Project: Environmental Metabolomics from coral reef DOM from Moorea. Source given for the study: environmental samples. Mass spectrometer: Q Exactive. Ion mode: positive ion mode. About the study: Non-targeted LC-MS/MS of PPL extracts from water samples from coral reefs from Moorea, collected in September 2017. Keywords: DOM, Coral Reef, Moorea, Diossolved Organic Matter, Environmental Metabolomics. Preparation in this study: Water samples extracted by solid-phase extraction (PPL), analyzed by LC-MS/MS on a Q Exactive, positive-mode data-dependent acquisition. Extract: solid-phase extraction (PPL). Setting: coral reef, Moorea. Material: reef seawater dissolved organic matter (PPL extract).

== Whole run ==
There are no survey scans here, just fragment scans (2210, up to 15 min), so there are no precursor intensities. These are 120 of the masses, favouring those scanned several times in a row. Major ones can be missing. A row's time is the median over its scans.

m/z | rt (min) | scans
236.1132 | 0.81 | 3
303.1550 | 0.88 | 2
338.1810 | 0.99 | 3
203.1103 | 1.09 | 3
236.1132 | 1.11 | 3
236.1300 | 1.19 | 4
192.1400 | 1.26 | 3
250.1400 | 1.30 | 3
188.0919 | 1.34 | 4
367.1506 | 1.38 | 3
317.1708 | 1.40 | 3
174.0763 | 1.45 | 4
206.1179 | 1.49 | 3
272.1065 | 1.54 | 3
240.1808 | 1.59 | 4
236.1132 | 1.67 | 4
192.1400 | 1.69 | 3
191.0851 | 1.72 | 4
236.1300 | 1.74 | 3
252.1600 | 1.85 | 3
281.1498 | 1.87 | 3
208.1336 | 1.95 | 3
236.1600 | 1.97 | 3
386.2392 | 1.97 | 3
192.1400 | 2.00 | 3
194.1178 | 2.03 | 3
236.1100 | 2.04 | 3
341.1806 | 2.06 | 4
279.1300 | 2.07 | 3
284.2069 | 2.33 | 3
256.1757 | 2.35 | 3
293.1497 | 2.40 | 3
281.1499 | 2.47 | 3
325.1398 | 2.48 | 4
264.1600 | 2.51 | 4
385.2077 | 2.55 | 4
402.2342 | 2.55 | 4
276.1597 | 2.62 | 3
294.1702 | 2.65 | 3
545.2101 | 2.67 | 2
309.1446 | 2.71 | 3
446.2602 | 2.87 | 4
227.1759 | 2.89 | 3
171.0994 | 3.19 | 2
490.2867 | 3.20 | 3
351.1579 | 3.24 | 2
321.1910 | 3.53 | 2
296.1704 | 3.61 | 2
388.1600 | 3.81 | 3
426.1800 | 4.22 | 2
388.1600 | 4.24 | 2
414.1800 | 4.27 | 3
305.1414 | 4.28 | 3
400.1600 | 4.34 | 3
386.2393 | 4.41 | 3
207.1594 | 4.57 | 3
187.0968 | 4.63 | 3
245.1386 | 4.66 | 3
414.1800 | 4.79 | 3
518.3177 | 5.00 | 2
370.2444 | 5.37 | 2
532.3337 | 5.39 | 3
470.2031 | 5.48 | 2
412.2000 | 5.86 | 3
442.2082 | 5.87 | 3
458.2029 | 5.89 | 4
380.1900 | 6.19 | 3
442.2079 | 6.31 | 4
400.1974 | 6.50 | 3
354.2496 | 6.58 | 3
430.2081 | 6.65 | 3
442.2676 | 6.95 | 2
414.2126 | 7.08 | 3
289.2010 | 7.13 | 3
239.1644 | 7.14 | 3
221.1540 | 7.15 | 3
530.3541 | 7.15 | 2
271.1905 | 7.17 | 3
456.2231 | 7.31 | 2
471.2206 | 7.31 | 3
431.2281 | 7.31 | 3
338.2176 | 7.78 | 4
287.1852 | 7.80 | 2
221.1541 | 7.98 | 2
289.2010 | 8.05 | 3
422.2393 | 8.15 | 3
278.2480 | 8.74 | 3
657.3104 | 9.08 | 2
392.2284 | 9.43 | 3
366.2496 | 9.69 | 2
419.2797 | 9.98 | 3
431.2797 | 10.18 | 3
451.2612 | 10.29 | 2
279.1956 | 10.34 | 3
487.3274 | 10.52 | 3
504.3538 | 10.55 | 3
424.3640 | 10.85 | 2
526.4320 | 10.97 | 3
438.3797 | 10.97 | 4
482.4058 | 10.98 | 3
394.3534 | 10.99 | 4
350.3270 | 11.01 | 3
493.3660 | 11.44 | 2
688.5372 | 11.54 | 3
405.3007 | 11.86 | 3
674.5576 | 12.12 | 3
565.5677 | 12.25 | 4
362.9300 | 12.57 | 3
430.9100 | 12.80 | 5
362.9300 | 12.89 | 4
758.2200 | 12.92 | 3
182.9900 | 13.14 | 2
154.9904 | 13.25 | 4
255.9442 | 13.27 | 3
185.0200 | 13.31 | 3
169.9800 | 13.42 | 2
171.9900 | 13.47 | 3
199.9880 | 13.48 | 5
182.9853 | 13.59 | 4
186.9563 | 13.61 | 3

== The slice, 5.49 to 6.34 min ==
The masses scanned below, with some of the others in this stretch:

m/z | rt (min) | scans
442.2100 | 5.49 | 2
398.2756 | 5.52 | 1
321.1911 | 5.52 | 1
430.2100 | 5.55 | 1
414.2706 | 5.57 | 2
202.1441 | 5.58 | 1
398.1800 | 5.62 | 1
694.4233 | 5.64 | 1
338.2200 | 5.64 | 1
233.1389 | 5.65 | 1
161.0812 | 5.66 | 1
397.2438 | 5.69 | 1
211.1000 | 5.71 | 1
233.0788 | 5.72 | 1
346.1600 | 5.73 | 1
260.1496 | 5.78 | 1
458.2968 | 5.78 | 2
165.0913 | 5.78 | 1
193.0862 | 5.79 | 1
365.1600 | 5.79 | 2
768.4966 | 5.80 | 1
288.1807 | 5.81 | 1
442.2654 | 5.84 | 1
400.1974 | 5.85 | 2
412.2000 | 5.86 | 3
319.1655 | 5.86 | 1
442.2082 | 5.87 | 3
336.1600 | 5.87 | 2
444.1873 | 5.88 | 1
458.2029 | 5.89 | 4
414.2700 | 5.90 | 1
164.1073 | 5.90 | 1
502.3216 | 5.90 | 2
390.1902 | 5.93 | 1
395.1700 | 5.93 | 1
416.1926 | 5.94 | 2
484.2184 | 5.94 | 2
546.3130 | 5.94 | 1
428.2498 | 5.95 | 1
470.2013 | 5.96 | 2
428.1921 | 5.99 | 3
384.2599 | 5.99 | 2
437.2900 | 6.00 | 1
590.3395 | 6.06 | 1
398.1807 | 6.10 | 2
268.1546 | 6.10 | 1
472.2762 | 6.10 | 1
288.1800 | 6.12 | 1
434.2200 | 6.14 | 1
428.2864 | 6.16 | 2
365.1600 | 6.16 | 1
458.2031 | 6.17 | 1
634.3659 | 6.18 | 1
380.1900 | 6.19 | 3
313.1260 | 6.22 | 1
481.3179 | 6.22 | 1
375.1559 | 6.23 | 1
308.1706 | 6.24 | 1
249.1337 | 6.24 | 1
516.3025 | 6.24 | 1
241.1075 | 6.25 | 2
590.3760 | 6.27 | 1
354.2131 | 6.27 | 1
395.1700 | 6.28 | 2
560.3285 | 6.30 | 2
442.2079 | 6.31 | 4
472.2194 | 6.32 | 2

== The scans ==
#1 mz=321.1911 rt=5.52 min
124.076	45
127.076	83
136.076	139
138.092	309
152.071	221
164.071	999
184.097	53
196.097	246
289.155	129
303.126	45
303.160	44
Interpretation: The ion is C15H29O7+. A better scan would help confirm this. Much of the strong signal is not assigned to this ion.

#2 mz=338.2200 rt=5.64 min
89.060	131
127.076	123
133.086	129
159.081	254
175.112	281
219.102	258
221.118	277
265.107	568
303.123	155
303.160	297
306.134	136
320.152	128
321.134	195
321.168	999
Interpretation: Small ions: 133.086 C6H13O3+, 127.076 C7H11O2+, 89.060 C4H9O2+. Formula: undetermined. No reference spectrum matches.

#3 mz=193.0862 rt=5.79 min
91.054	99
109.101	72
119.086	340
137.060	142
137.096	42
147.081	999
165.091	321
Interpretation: The ion is C11H13O3+. (p = 1.00).
Peaks: 91.054: C7H7+; 109.101: C8H13+; 119.086: C9H11+; 137.060: C8H9O2+; 137.096: C9H13O+; 147.081: C10H11O+; 165.091: C10H13O2+

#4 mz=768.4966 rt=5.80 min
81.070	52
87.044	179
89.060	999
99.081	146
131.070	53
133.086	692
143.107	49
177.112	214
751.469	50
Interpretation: Likely formula C34H70O17 ([M+NH4]+, ion C34H74NO17+). (p = 0.92). Class: Organooxygen compounds.
Peaks: 81.070: C6H9+; 87.044: C4H7O2+; 89.060: C4H9O2+; 99.081: C6H11O+; 131.070: C6H11O3+; 133.086: C6H13O3+; 143.107: C8H15O2+; 177.112: C8H17O4+; 751.469: C34H71O17+
Structure candidates for C34H70O17 [M+NH4]+, most likely first: CCC(CO)(COCCOCCOCCOCCOCCOCCOCCO)COCCOCCOCCOCCOCCOCCOCCO (in silico) 0.07; CCC(COCCOCCOCCOCCO)(COCCOCCOCCOCCOCCO)COCCOCCOCCOCCOCCO (in silico) 0.04; other 0.89

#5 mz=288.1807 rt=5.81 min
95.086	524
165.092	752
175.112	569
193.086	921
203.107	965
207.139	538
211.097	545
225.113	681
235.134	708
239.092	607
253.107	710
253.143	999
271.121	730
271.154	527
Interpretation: Likely formula C14H22O5 ([M+NH4]+, ion C14H26NO5+). (p = 0.95).
Peaks: 95.086: C7H11+; 175.112: C12H15O+; 193.086: C11H13O3+; 203.107: C13H15O2+; 207.139: C13H19O2+; 211.097: C11H15O4+; 225.113: C12H17O4+; 235.134: C14H19O3+; 253.143: C14H21O4+; 271.154: C14H23O5+

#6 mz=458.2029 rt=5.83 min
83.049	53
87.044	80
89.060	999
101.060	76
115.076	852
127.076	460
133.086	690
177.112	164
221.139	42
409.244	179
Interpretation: Likely formula C21H28O10 ([M+NH4]+, ion C21H32NO10+). A better scan would help confirm this. (p = 0.89).
Peaks: 83.049: C5H7O+; 87.044: C4H7O2+; 89.060: C4H9O2+; 101.060: C5H9O2+; 115.076: C6H11O2+; 127.076: C7H11O2+; 133.086: C6H13O3+; 177.112: C8H17O4+; 221.139: C10H21O5+

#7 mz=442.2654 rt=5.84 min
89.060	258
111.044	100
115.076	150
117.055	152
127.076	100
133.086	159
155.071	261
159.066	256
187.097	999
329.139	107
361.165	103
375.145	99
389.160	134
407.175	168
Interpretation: Likely formula C19H36O10 ([M+NH4]+, ion C19H40NO10+). (p = 0.98).
Peaks: 89.060: C4H9O2+; 111.044: C6H7O2+; 115.076: C6H11O2+; 117.055: C5H9O3+; 127.076: C7H11O2+; 133.086: C6H13O3+; 155.071: C8H11O3+; 159.066: C7H11O4+; 187.097: C9H15O4+

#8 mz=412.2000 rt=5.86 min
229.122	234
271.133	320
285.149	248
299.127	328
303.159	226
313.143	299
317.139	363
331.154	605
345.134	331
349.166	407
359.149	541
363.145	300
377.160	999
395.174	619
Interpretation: Precursor loses NH3 to 395.174. Formula: undetermined. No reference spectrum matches.

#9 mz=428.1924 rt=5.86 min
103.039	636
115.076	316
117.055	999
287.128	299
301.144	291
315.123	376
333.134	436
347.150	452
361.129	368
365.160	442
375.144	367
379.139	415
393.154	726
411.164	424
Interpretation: Likely formula C20H26O9 ([M+NH4]+, ion C20H30NO9+). (p = 0.86).
Peaks: 103.039: C4H7O3+; 115.076: C6H11O2+; 117.055: C5H9O3+; 287.128: C17H19O4+; 301.144: C18H21O4+; 315.123: C18H19O5+; 333.134: C18H21O6+; 347.150: C19H23O6+; 361.129: C19H21O7+; 365.160: C19H25O7+; 375.144: C20H23O7+; 379.139: C19H23O8+

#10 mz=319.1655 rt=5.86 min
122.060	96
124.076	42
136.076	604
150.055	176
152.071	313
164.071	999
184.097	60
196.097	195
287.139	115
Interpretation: Likely formula C17H22N2O4 ([M+H]+, ion C17H23N2O4+). (p = 0.92).
Peaks: 122.060: C7H8NO+; 124.076: C7H10NO+; 136.076: C8H10NO+; 150.055: C8H8NO2+; 152.071: C8H10NO2+; 164.071: C9H10NO2+; 184.097: C9H14NO3+; 196.097: C10H14NO3+; 287.139: C16H19N2O3+

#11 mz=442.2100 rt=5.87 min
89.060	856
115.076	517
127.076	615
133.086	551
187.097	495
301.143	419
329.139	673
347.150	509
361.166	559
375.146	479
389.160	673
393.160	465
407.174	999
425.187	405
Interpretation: Likely formula C21H28O9 ([M+NH4]+, ion C21H32NO9+). (p = 0.94).
Peaks: 89.060: C4H9O2+; 115.076: C6H11O2+; 127.076: C7H11O2+; 133.086: C6H13O3+; 187.097: C9H15O4+; 301.143: C18H21O4+; 329.139: C19H21O5+; 347.150: C19H23O6+; 361.166: C20H25O6+; 389.160: C21H25O7+

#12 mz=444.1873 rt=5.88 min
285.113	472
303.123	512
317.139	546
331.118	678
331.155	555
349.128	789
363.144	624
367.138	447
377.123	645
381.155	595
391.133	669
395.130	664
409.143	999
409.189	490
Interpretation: The ion is C20H30NO10+. (p = 1.00).
Peaks: 285.113: C17H17O4+; 303.123: C17H19O5+; 317.139: C18H21O5+; 331.118: C18H19O6+; 331.155: C19H23O5+; 349.128: C18H21O7+; 363.144: C19H23O7+; 377.123: C19H21O8+; 381.155: C19H25O8+

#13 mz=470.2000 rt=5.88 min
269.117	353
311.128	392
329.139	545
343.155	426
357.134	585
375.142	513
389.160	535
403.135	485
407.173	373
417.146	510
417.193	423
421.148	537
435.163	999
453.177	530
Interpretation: Precursor loses H2O + NH3 to 435.163. Formula: undetermined. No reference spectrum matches.

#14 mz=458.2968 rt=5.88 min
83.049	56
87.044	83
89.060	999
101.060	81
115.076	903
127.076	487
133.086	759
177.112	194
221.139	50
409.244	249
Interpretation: Likely formula C20H40O10 ([M+NH4]+, ion C20H44NO10+). (p = 0.98).
Peaks: 83.049: C5H7O+; 87.044: C4H7O2+; 89.060: C4H9O2+; 101.060: C5H9O2+; 115.076: C6H11O2+; 127.076: C7H11O2+; 133.086: C6H13O3+; 177.112: C8H17O4+; 221.139: C10H21O5+; 409.244: C19H37O9+

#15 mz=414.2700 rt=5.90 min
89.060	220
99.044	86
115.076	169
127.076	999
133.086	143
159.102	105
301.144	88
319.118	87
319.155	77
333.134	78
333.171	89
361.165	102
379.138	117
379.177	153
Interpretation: Likely formula C18H36O9 ([M+NH4]+, ion C18H40NO9+). (p = 0.94).
Peaks: 89.060: C4H9O2+; 99.044: C5H7O2+; 115.076: C6H11O2+; 127.076: C7H11O2+; 133.086: C6H13O3+; 159.102: C8H15O3+

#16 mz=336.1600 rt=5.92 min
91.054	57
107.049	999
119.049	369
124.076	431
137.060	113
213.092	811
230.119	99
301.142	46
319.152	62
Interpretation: Likely formula C21H21NO3 ([M+H]+, ion C21H22NO3+). (p = 0.97).
Peaks: 91.054: C7H7+; 107.049: C7H7O+; 119.049: C8H7O+; 124.076: C7H10NO+; 137.060: C8H9O2+; 213.092: C14H13O2+; 230.119: C14H16NO2+

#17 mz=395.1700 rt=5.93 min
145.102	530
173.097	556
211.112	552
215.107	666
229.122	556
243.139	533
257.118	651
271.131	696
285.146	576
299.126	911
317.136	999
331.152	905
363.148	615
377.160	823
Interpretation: Likely formula C20H26O8 ([M+H]+, ion C20H27O8+). (p = 0.96).
Peaks: 145.102: C11H13+; 173.097: C12H13O+; 211.112: C15H15O+; 215.107: C14H15O2+; 229.122: C15H17O2+; 243.139: C16H19O2+; 257.118: C16H17O3+; 377.160: C20H25O7+

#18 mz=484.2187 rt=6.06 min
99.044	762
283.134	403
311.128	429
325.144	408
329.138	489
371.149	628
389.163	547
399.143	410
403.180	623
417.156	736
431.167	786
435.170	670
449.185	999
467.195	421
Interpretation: Likely formula C23H30O10 ([M+NH4]+, ion C23H34NO10+).

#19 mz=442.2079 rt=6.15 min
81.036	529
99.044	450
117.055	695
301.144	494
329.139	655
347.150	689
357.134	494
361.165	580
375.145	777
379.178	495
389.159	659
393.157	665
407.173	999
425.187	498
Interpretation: Likely formula C21H28O9 ([M+NH4]+, ion C21H32NO9+). (p = 0.96).
Peaks: 99.044: C5H7O2+; 117.055: C5H9O3+; 301.144: C18H21O4+; 329.139: C19H21O5+; 347.150: C19H23O6+; 357.134: C20H21O6+; 361.165: C20H25O6+; 375.145: C20H23O7+; 389.159: C21H25O7+

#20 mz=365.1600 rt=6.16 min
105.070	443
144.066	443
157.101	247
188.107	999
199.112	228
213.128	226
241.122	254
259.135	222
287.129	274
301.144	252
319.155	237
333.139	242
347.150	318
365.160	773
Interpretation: Likely formula C19H24O7 ([M+H]+, ion C19H25O7+). (p = 0.85).
Peaks: 105.070: C8H9+; 157.101: C12H13+; 199.112: C14H15O+; 213.128: C15H17O+; 241.122: C16H17O2+; 287.129: C17H19O4+; 301.144: C18H21O4+; 319.155: C18H23O5+; 347.150: C19H23O6+; 365.160: C19H25O7+ precursor

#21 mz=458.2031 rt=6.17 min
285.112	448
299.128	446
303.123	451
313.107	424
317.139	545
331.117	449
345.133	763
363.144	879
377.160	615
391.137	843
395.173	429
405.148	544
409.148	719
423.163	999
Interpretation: The ion is C21H32NO10+. (p = 0.99).
Peaks: 299.128: C18H19O4+; 313.107: C18H17O5+; 317.139: C18H21O5+; 331.117: C18H19O6+; 345.133: C19H21O6+; 363.144: C19H23O7+; 377.160: C20H25O7+

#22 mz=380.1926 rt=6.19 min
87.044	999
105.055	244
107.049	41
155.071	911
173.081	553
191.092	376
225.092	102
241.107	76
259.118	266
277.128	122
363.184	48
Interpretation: Likely CC(O)CC(=O)OC(C)CC(=O)OC(C)CC(=O)OC(C)CC(=O)O (C16H26O9, [M+NH4]+). (p = 0.71). Class: Carboxylic acids and derivatives.
Peaks: 87.044: C4H7O2+; 105.055: C4H9O3+; 107.049: C7H7O+; 155.071: C8H11O3+; 173.081: C8H13O4+; 191.092: C8H15O5+; 259.118: C12H19O6+; 277.128: C12H21O7+
Structure candidates for C16H26O9 [M+NH4]+, most likely first: CC(O)CC(=O)OC(C)CC(=O)OC(C)CC(=O)OC(C)CC(=O)O 0.71; other 0.29

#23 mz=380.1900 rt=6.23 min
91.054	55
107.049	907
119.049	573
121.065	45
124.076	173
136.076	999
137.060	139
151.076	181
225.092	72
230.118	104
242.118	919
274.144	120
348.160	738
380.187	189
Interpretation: Candidate ion formulas, none certain: C20H30NO4S+, score 0.52. Top candidate: [M+H]+ of C20H29NO4S. Under C20H30NO4S+: peaks explained: 274.144 C16H20NO3+, 242.118 C15H16NO2+, 230.118 C14H16NO2+, 151.076 C9H11O2+, 137.060 C8H9O2+, 136.076 C8H10NO+, 124.076 C7H10NO+, 121.065 C8H9O+, 119.049 C8H7O+, 107.049 C7H7O+, 91.054 C7H7+. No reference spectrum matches.

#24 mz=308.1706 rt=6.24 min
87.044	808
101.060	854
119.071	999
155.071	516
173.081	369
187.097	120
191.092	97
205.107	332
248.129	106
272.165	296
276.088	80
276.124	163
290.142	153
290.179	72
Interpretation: Likely formula C13H22O7 ([M+NH4]+, ion C13H26NO7+). (p = 0.96). Class: Carboxylic acids and derivatives.
Peaks: 87.044: C4H7O2+; 101.060: C5H9O2+; 119.071: C5H11O3+; 155.071: C8H11O3+; 173.081: C8H13O4+; 187.097: C9H15O4+; 191.092: C8H15O5+; 205.107: C9H17O5+
Structure candidates for C13H22O7 [M+NH4]+, most likely first: COC(=O)CC(C)OC(=O)CC(C)OC(=O)CC(C)O 0.51; other 0.49

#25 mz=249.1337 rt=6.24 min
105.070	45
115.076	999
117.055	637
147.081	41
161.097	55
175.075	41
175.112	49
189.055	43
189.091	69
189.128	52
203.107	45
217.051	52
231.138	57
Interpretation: Likely formula C11H20O6 ([M+H]+, ion C11H21O6+). (p = 0.96).
Peaks: 105.070: C8H9+; 115.076: C6H11O2+; 117.055: C5H9O3+; 147.081: C10H11O+

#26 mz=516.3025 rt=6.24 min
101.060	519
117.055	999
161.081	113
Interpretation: Likely formula C22H42O12 ([M+NH4]+, ion C22H46NO12+). (p = 0.98). Class: Carboxylic acids and derivatives.
Peaks: 101.060: C5H9O2+; 117.055: C5H9O3+; 161.081: C7H13O4+
Structure candidates for C22H42O12 [M+NH4]+, most likely first: CCOC(=O)CCOCCOCCOCCOCCOCCOCCOCCOCC(=O)OC 0.06; COC(=O)COCCOCCOCCOCCOCCOCCOCCOCCOCC(C)=O (in silico) 0.05; COC(=O)CCCOCCOCCOCCOCCOCCOCCOCCOCC(=O)OC (in silico) 0.03; other 0.86

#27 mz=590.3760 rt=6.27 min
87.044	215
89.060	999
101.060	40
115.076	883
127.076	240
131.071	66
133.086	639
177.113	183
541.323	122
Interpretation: Likely formula C26H52O13 ([M+NH4]+, ion C26H56NO13+). (p = 0.98). Class: Organooxygen compounds.
Peaks: 87.044: C4H7O2+; 89.060: C4H9O2+; 101.060: C5H9O2+; 115.076: C6H11O2+; 127.076: C7H11O2+; 131.071: C6H11O3+; 133.086: C6H13O3+; 177.113: C8H17O4+; 541.323: C25H49O12+
Structure candidates for C26H52O13 [M+NH4]+, most likely first: C=COCCOCCOCCOCCOCCOCCOCCOCCOCCOCCOCCOCCO 0.25; C=CCOCC(O)COCCOCCOCCOCCOCCOCCOCCOCCOCCOCCO 0.04; other 0.71

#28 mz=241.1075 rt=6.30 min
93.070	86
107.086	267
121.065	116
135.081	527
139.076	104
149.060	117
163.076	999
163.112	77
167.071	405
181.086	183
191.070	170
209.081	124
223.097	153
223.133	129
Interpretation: Likely formula C12H16O5 ([M+H]+, ion C12H17O5+). (p = 0.88).
Peaks: 93.070: C7H9+; 107.086: C8H11+; 121.065: C8H9O+; 135.081: C9H11O+; 139.076: C8H11O2+; 149.060: C9H9O2+; 163.076: C10H11O2+; 163.112: C11H15O+; 167.071: C9H11O3+; 181.086: C10H13O3+; 191.070: C11H11O3+; 209.081: C11H13O4+; 223.097: C12H15O4+

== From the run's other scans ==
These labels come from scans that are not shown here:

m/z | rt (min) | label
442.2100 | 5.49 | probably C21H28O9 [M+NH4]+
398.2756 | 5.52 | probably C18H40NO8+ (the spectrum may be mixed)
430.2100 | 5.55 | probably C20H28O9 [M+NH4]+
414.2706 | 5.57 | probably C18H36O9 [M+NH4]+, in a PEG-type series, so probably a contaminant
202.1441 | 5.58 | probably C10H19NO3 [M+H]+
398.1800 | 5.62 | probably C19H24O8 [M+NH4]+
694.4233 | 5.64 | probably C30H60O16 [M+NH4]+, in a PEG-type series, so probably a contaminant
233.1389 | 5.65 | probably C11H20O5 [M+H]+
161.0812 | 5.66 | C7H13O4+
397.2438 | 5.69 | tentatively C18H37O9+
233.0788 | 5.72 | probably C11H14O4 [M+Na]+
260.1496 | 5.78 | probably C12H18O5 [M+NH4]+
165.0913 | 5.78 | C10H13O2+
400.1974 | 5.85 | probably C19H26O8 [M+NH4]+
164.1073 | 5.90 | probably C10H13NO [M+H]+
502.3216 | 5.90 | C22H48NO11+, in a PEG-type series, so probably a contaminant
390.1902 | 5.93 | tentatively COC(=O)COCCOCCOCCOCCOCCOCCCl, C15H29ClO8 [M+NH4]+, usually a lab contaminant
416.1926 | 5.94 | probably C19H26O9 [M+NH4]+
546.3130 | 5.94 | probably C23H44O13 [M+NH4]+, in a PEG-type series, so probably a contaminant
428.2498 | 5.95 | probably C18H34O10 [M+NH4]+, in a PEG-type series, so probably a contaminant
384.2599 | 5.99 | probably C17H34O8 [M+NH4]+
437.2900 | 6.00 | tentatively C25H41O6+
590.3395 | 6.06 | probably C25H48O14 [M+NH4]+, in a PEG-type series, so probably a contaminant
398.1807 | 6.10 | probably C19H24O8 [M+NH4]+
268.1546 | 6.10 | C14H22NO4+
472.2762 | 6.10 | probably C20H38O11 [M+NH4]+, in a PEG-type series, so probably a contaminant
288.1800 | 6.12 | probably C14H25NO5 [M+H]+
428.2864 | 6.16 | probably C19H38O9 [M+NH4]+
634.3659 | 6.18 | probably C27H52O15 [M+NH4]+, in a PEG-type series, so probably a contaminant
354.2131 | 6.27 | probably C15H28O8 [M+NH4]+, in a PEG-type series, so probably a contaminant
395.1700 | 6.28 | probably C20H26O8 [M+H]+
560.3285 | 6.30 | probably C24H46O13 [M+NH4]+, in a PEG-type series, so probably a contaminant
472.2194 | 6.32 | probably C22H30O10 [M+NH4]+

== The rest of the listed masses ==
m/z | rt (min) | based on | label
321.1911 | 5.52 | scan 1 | probably C15H29O7+ (the spectrum may be mixed)
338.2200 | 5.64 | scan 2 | unassigned
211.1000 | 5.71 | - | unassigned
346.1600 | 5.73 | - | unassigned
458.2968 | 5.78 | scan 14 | probably C20H40O10 [M+NH4]+, in a PEG-type series, so probably a contaminant
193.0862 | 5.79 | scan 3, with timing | probably [M+H-H2O]+ of the molecule that gives 233.0788 (C11H14O4)
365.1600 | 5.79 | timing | probably [M+H-H2O]+ of the molecule that gives 400.1974 (C19H26O8)
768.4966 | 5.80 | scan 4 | probably C34H70O17 [M+NH4]+, in a PEG-type series, so probably a contaminant
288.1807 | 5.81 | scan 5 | probably C14H22O5 [M+NH4]+
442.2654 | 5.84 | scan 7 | probably C19H36O10 [M+NH4]+
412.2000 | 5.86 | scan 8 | unassigned
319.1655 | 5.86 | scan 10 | probably C17H22N2O4 [M+H]+
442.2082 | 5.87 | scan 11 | probably C21H28O9 [M+NH4]+
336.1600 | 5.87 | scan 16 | probably C21H21NO3 [M+H]+
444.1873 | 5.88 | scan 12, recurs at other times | C20H30NO10+ (perhaps background, or a peak's tail)
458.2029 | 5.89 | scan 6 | probably C21H28O10 [M+NH4]+
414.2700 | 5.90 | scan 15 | probably C18H36O9 [M+NH4]+, in a PEG-type series, so probably a contaminant
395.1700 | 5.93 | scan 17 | probably C20H26O8 [M+H]+
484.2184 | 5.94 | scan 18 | probably C23H30O10 [M+NH4]+
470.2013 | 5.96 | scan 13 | unassigned
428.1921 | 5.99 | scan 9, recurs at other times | probably C20H26O9 [M+NH4]+ (perhaps background, or a peak's tail)
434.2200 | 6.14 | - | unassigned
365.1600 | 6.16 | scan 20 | probably C19H24O7 [M+H]+
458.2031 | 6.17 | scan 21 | C21H32NO10+
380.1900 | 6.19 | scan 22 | likely CC(O)CC(=O)OC(C)CC(=O)OC(C)CC(=O)OC(C)CC(=O)O, C16H26O9 [M+NH4]+
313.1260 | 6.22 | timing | probably [M+Na]+ of the molecule that gives 308.1706 (C13H22O7)
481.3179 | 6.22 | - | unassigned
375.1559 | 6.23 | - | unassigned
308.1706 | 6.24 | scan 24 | probably C13H22O7 [M+NH4]+
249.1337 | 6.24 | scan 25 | probably C11H20O6 [M+H]+
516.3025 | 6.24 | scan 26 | probably C22H42O12 [M+NH4]+, in a PEG-type series, so probably a contaminant
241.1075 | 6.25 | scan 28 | probably C12H16O5 [M+H]+
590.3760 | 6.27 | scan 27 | probably C26H52O13 [M+NH4]+, in a PEG-type series, so probably a contaminant
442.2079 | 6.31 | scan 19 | probably C21H28O9 [M+NH4]+

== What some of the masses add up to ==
- At 5.72 min, 2 masses probably come from one molecule, C11H14O4: 233.0788 [M+Na]+ and 193.0862 [M+H-H2O]+.
- At 5.85 min, 2 masses probably come from one molecule, C19H26O8: 400.1974 [M+NH4]+ and 365.1600 [M+H-H2O]+.
- At 6.24 min, 2 masses probably come from one molecule, C13H22O7: 308.1706 [M+NH4]+ and 313.1260 [M+Na]+.